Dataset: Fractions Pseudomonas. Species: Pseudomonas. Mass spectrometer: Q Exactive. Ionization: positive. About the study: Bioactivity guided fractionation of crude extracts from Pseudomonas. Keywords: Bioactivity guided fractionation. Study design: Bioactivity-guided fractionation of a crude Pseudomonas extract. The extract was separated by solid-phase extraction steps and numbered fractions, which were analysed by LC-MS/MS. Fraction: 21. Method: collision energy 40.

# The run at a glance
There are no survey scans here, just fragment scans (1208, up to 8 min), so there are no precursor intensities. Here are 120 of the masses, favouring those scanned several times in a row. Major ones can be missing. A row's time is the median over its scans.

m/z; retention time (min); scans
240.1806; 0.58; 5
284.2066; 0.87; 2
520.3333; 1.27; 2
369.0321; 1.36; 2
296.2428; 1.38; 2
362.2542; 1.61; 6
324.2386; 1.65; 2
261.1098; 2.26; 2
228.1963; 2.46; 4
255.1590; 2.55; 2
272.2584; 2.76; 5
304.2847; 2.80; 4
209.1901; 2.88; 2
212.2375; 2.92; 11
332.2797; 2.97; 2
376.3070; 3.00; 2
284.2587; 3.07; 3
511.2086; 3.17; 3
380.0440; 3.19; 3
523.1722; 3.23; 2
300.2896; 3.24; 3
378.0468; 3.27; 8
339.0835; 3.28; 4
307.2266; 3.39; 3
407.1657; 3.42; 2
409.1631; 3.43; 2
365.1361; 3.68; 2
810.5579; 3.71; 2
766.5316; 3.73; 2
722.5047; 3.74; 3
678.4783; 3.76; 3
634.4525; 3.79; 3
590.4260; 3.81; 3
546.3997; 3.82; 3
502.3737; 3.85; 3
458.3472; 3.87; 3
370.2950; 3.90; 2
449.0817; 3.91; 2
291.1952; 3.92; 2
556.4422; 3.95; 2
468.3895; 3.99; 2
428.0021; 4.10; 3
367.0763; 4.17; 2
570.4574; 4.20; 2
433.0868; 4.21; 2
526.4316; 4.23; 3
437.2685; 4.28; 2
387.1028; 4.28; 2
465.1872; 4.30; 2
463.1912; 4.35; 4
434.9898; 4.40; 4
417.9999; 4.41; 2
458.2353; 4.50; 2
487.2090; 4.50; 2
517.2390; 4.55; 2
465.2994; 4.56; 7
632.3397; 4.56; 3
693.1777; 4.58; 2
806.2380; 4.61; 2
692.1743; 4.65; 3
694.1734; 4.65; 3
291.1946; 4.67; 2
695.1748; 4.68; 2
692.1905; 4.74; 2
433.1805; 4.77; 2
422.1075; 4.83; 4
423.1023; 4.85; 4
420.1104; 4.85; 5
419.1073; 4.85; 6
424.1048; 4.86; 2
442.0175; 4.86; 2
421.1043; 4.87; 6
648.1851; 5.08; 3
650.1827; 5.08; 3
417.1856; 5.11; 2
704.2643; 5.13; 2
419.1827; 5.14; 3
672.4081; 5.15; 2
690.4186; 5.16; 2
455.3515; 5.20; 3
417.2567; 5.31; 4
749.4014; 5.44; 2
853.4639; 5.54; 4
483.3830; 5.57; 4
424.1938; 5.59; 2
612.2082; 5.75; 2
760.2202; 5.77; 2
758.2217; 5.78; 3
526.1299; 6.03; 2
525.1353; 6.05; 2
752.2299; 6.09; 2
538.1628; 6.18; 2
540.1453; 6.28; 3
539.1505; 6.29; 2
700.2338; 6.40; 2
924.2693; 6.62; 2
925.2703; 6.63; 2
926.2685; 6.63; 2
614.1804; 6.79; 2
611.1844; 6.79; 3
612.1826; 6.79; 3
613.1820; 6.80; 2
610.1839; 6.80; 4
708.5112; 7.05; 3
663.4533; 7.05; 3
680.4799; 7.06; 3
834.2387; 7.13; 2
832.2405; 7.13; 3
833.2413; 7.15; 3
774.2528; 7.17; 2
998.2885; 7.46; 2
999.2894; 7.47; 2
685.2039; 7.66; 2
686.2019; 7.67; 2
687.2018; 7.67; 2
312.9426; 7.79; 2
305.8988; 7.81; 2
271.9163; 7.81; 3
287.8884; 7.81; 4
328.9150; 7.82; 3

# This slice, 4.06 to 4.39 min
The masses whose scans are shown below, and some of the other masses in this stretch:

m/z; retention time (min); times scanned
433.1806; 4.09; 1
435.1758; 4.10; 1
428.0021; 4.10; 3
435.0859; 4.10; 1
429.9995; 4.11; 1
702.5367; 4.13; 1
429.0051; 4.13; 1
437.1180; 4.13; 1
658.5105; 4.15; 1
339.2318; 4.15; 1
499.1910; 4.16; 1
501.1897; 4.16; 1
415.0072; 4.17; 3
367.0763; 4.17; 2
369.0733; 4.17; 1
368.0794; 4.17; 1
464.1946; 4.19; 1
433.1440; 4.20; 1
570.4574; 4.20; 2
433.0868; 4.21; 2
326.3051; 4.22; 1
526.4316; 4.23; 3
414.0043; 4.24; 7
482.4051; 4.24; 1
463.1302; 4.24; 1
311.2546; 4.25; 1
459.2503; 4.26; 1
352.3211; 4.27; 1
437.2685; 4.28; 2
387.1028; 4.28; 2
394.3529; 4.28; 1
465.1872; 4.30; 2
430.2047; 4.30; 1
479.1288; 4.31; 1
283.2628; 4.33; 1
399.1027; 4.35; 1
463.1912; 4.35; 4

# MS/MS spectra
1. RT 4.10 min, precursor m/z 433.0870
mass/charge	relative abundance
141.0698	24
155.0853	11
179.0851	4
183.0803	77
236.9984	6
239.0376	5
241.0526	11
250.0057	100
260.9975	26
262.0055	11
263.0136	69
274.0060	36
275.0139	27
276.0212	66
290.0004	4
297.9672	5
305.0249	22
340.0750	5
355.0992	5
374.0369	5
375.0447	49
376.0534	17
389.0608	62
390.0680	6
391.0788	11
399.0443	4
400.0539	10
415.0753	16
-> Best ion formula, uncertain: C20H21N2O5S2+. A better scan would help confirm this.
Peak assignments: 400.0539 C19H16N2O4S2+•; 391.0788 C18H19N2O4S2+ loss of C2H2O; 389.0608 C18H17N2O4S2+ loss of C2H4O; 376.0534 C17H16N2O4S2+•; 375.0447 C17H15N2O4S2+ loss of C3H6O; 355.0992 C20H19O4S+ loss of H2N2OS; 276.0212 C12H8N2O4S+•; 275.0139 C9H11N2O4S2+ loss of C11H10O; 274.0060 C9H10N2O4S2+•; 262.0055 C11H6N2O4S+•; 241.0526 C11H13O4S+ loss of C9H8N2OS; 239.0376 C11H11O4S+ loss of C9H10N2OS; 236.9984 C6H9N2O4S2+ loss of C14H12O; 155.0853 C12H11+; 141.0698 C11H9+

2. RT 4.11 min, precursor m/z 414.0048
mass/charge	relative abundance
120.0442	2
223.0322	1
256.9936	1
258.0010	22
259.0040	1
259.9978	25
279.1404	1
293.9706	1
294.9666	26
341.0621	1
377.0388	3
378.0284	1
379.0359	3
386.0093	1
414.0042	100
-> Best ion formula, uncertain: C20H12Cl2N3OS+. The selected precursor is its M+2 isotope peak.

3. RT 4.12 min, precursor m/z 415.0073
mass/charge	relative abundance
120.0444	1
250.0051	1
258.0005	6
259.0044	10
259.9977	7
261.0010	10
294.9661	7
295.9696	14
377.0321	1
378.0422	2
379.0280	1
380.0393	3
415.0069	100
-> Candidate ion formulas, none certain: C14H11N2O11S+, score 0.10.

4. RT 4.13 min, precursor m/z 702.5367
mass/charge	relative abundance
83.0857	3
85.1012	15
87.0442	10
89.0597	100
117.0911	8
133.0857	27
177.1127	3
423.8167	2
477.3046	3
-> Tentatively CCCCCCCCCCCCCOCCOCCOCCOCCOCCOCCOCCOCCOCCOCCOCCO or a related isomer (C35H72O12, [M+NH4]+).
Ranked candidates for C35H72O12 [M+NH4]+: CCCCCCCCCCCCCOCCOCCOCCOCCOCCOCCOCCOCCOCCOCCOCCO: 0.28; CC(C)CCCCCCCCCCOCCOCCOCCOCCOCCOCCOCCOCCOCCOCCOCCO: 0.04; none of these: 0.68
Peak assignments: 133.0857 C6H13O3+; 117.0911 C6H13O2+; 89.0597 C4H9O2+; 87.0442 C4H7O2+; 85.1012 C6H13+

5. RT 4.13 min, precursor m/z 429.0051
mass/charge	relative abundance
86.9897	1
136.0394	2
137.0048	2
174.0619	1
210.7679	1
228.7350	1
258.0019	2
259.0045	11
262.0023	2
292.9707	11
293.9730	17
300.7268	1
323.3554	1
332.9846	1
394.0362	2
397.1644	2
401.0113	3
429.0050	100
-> Ion C20H12Cl2N3O2S+, likely [M+H]+ of C20H11Cl2N3O2S; structure open. Likely class: Quinolines and derivatives. The selected precursor is its M+1 isotope peak.

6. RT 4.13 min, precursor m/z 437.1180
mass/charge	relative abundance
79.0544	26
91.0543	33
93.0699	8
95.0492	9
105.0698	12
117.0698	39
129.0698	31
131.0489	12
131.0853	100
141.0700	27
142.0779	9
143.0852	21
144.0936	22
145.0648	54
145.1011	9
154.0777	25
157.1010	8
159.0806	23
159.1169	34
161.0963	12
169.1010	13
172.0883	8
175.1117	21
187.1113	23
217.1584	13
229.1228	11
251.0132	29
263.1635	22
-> Candidate ion formulas, none certain: C19H21N2O10+, score 0.38. Low-mass fragments fit 169.1010 C13H13+, 159.1169 C12H15+, 157.1010 C12H13+, 145.1011 C11H13+, 143.0852 C11H11+, 141.0700 C11H9+, 131.0853 C10H11+, 129.0698 C10H9+, 117.0698 C9H9+, 105.0698 C8H9+, 95.0492 C6H7O+, 93.0699 C7H9+, 91.0543 C7H7+, 79.0544 C6H7+. Possible markers: 91.0543 (benzyl or tropylium).

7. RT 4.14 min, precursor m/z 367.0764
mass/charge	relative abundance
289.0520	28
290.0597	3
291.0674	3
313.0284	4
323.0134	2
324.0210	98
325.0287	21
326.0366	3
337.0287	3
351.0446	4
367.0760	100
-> Best ion formula, uncertain: C21H17Cl2N2+.
Peak assignments: 367.0760 C21H17Cl2N2+ (precursor); 351.0446 C20H13Cl2N2+ loss of CH4; 325.0287 C18H11Cl2N2+ loss of C3H6; 324.0210 C18H10Cl2N2+•; 289.0520 C18H10ClN2+ loss of C3H7Cl

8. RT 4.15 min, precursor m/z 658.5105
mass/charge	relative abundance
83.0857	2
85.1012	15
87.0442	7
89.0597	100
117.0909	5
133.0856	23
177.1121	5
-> Tentatively C13-Alcohol-10-ethoxylate, CCCCCCCCCCCCCOCCOCCOCCOCCOCCOCCOCCOCCOCCOCCO or a related isomer (C33H68O11, [M+NH4]+). Likely class: Organooxygen compounds.
Ranked candidates for C33H68O11 [M+NH4]+: C13-Alcohol-10-ethoxylate, CCCCCCCCCCCCCOCCOCCOCCOCCOCCOCCOCCOCCOCCOCCO: 0.23; CC(C)CCCCCCCCCCOCCOCCOCCOCCOCCOCCOCCOCCOCCOCCO: 0.05; none of these: 0.72
Peak assignments: 177.1121 C8H17O4+; 133.0856 C6H13O3+; 117.0909 C6H13O2+; 89.0597 C4H9O2+; 87.0442 C4H7O2+; 85.1012 C6H13+

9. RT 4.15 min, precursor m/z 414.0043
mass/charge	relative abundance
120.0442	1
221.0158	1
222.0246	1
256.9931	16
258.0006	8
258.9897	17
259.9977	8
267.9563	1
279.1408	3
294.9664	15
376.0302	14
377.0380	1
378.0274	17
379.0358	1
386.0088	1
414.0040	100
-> Best ion formula, uncertain: C20H12Cl2N3OS+. The selected precursor is its M+2 isotope peak.

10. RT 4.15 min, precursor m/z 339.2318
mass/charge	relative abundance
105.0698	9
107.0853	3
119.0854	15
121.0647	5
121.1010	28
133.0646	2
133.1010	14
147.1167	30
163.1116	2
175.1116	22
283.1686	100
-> Composition C23H31O2+; not identified further.
Peak assignments: 283.1686 C19H23O2+ loss of C4H8; 175.1116 C12H15O+ loss of C11H16O; 147.1167 C11H15+ loss of C12H16O2; 133.1010 C10H13+; 121.1010 C9H13+; 121.0647 C8H9O+; 119.0854 C9H11+; 105.0698 C8H9+

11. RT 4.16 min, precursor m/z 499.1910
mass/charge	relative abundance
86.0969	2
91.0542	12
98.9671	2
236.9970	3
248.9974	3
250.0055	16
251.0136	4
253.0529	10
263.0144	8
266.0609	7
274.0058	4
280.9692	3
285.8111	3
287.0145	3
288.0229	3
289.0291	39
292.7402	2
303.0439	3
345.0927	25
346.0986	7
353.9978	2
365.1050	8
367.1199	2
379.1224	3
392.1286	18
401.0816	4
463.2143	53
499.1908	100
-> Precursor loses HCl to 463.2143. Low-mass fragments fit 91.0542 C7H7+. Possible markers: 91.0542 (benzyl or tropylium).

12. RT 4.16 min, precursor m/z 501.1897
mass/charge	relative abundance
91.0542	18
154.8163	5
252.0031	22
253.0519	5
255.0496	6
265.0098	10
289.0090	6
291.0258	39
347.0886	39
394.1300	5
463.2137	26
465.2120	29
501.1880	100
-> Precursor loses HCl to 465.2120. Low-mass fragments fit 91.0542 C7H7+. Possible markers: 91.0542 (benzyl or tropylium).

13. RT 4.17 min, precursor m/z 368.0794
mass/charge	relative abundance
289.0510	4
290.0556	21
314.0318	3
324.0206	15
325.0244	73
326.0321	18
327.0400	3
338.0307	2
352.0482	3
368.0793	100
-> Candidate ion formulas, none certain: C19H15ClN3O3+, score 0.31. Precursor loses C3H6 to 326.0321.

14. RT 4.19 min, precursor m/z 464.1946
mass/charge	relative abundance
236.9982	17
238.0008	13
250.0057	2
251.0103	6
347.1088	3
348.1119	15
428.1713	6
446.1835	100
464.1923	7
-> Candidate ion formulas, none certain: C23H31ClN3O5+, score 0.16. Precursor loses H2O to 446.1835.

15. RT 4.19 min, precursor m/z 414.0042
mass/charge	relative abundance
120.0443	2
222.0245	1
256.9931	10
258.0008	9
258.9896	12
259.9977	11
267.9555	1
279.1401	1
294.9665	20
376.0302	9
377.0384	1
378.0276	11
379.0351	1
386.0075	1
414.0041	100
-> Best ion formula, uncertain: C20H12Cl2N3OS+. The selected precursor is its M+2 isotope peak.

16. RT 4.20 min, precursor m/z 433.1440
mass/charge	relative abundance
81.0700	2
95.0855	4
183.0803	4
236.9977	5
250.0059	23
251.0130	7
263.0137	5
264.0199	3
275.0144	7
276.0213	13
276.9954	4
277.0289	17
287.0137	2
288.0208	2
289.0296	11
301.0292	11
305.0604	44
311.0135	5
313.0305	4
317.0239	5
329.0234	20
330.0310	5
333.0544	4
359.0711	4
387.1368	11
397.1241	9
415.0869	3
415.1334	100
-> Candidate ion formulas, none certain: C21H23ClFN4O3+, score 0.29; C20H23FN4O4P+, score 0.09. Precursor loses H2O to 415.1334, CH2O2 to 387.1368.

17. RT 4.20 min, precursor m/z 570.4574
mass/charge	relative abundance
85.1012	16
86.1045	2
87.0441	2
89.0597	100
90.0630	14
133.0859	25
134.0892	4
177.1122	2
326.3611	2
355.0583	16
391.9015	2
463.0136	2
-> Ion C29H64NO9+, likely [M+NH4]+ of C29H60O9; structure open. Likely class: Organooxygen compounds.
Ranked candidates for C29H60O9 [M+NH4]+: CCCCCCCCCCCC(C)OCCOCCOCCOCCOCCOCCOCCOCCO: 0.26; CCCCCCCCCCCCCOCCOCCOCCOCCOCCOCCOCCOCCO: 0.14; CCCCCCCCCCC(CC)OCCOCCOCCOCCOCCOCCOCCOCCO (in silico): 0.04; CCCCCCC(CCCCCC)OCCOCCOCCOCCOCCOCCOCCOCCO (in silico): 0.03; none of these: 0.53
Peak assignments: 133.0859 C6H13O3+; 89.0597 C4H9O2+; 85.1012 C6H13+

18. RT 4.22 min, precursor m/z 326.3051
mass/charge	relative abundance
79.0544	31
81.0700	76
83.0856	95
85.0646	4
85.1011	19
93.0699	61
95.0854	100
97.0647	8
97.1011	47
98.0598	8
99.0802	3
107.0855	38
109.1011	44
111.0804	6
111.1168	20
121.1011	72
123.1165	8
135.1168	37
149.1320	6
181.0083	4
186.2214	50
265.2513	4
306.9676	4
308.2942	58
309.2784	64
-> Tentatively the lipid NAE 18:1 (C20H39NO2, [M+H]+).
Peak assignments: 309.2784 C20H37O2+ loss of NH3; 308.2942 C20H38NO+ loss of H2O; 186.2214 C12H28N+ loss of C8H12O2; 149.1320 C11H17+; 135.1168 C10H15+; 123.1165 C9H15+; 121.1011 C9H13+; 111.1168 C8H15+; 111.0804 C7H11O+; 109.1011 C8H13+; 107.0855 C8H11+; 98.0598 C5H8NO+; 97.1011 C7H13+; 97.0647 C6H9O+; 95.0854 C7H11+; 93.0699 C7H9+; 85.1011 C6H13+; 83.0856 C6H11+; 81.0700 C6H9+; 79.0544 C6H7+

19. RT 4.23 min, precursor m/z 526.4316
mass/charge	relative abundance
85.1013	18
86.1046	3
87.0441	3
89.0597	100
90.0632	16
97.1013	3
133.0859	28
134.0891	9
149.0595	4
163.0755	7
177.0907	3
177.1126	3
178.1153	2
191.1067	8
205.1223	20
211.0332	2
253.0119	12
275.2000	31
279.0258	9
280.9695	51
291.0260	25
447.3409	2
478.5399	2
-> Ion C27H60NO8+, likely [M+NH4]+ of C27H56O8; structure open. Likely class: Organooxygen compounds. A better scan would help confirm this.
Ranked candidates for C27H56O8 [M+NH4]+: CCCCCCCCCCCCCOCCOCCOCCOCCOCCOCCOCCO: 0.17; CCCCCCCCCCCC(C)OCCOCCOCCOCCOCCOCCOCCO (in silico): 0.09; none of these: 0.74
Peak assignments: 275.2000 C18H27O2+; 205.1223 C13H17O2+; 191.1067 C12H15O2+; 163.0755 C10H11O2+; 85.1013 C6H13+

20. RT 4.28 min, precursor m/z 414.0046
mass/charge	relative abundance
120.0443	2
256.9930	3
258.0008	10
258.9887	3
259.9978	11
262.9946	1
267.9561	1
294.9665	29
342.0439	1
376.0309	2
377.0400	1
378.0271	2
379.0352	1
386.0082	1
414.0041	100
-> Best ion formula, uncertain: C20H12Cl2N3OS+. The selected precursor is its M+2 isotope peak.

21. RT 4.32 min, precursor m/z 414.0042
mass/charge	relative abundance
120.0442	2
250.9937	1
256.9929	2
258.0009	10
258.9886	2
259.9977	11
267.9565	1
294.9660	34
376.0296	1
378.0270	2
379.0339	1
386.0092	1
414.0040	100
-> Composition C20H12Cl2N3OS+; not identified further. The selected precursor is its M+2 isotope peak.

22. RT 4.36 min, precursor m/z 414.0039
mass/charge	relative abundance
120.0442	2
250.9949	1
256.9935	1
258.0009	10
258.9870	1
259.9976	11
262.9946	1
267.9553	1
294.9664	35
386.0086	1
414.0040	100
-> Composition C20H12Cl2N3OS+; not identified further. The selected precursor is its M+2 isotope peak.

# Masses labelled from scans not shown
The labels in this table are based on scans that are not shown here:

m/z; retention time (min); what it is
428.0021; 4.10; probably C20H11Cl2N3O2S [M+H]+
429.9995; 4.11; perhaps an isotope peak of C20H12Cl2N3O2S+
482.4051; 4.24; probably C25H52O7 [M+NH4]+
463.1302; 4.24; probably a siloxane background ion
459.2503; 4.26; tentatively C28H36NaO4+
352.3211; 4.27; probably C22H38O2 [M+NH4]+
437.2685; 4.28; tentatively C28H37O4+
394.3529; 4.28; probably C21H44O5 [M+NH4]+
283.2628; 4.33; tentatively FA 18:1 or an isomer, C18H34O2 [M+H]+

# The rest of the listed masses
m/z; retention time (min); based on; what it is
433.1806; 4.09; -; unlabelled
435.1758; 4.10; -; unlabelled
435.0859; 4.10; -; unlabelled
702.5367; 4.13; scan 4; tentatively CCCCCCCCCCCCCOCCOCCOCCOCCOCCOCCOCCOCCOCCOCCOCCO or an isomer, C35H72O12 [M+NH4]+, usually a lab contaminant
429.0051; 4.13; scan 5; perhaps an isotope peak of C20H12Cl2N3O2S+
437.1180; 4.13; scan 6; unlabelled
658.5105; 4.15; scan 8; tentatively C13-Alcohol-10-ethoxylate or an isomer, C33H68O11 [M+NH4]+, usually a lab contaminant
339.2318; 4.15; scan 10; C23H31O2+
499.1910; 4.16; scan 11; unlabelled
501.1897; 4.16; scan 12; unlabelled
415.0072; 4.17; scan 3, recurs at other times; unlabelled (perhaps background, or a peak's tail)
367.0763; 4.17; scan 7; tentatively C21H17Cl2N2+
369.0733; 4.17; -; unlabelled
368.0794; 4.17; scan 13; unlabelled
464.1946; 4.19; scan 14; unlabelled
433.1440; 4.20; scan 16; unlabelled
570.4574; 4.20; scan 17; probably C29H60O9 [M+NH4]+
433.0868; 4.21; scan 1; tentatively C20H21N2O5S2+
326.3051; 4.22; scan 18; tentatively NAE 18:1, C20H39NO2 [M+H]+
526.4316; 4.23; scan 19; probably C27H56O8 [M+NH4]+
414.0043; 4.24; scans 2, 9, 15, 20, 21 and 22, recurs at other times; perhaps an isotope peak of C20H12Cl2N3OS+ (perhaps background, or a peak's tail)
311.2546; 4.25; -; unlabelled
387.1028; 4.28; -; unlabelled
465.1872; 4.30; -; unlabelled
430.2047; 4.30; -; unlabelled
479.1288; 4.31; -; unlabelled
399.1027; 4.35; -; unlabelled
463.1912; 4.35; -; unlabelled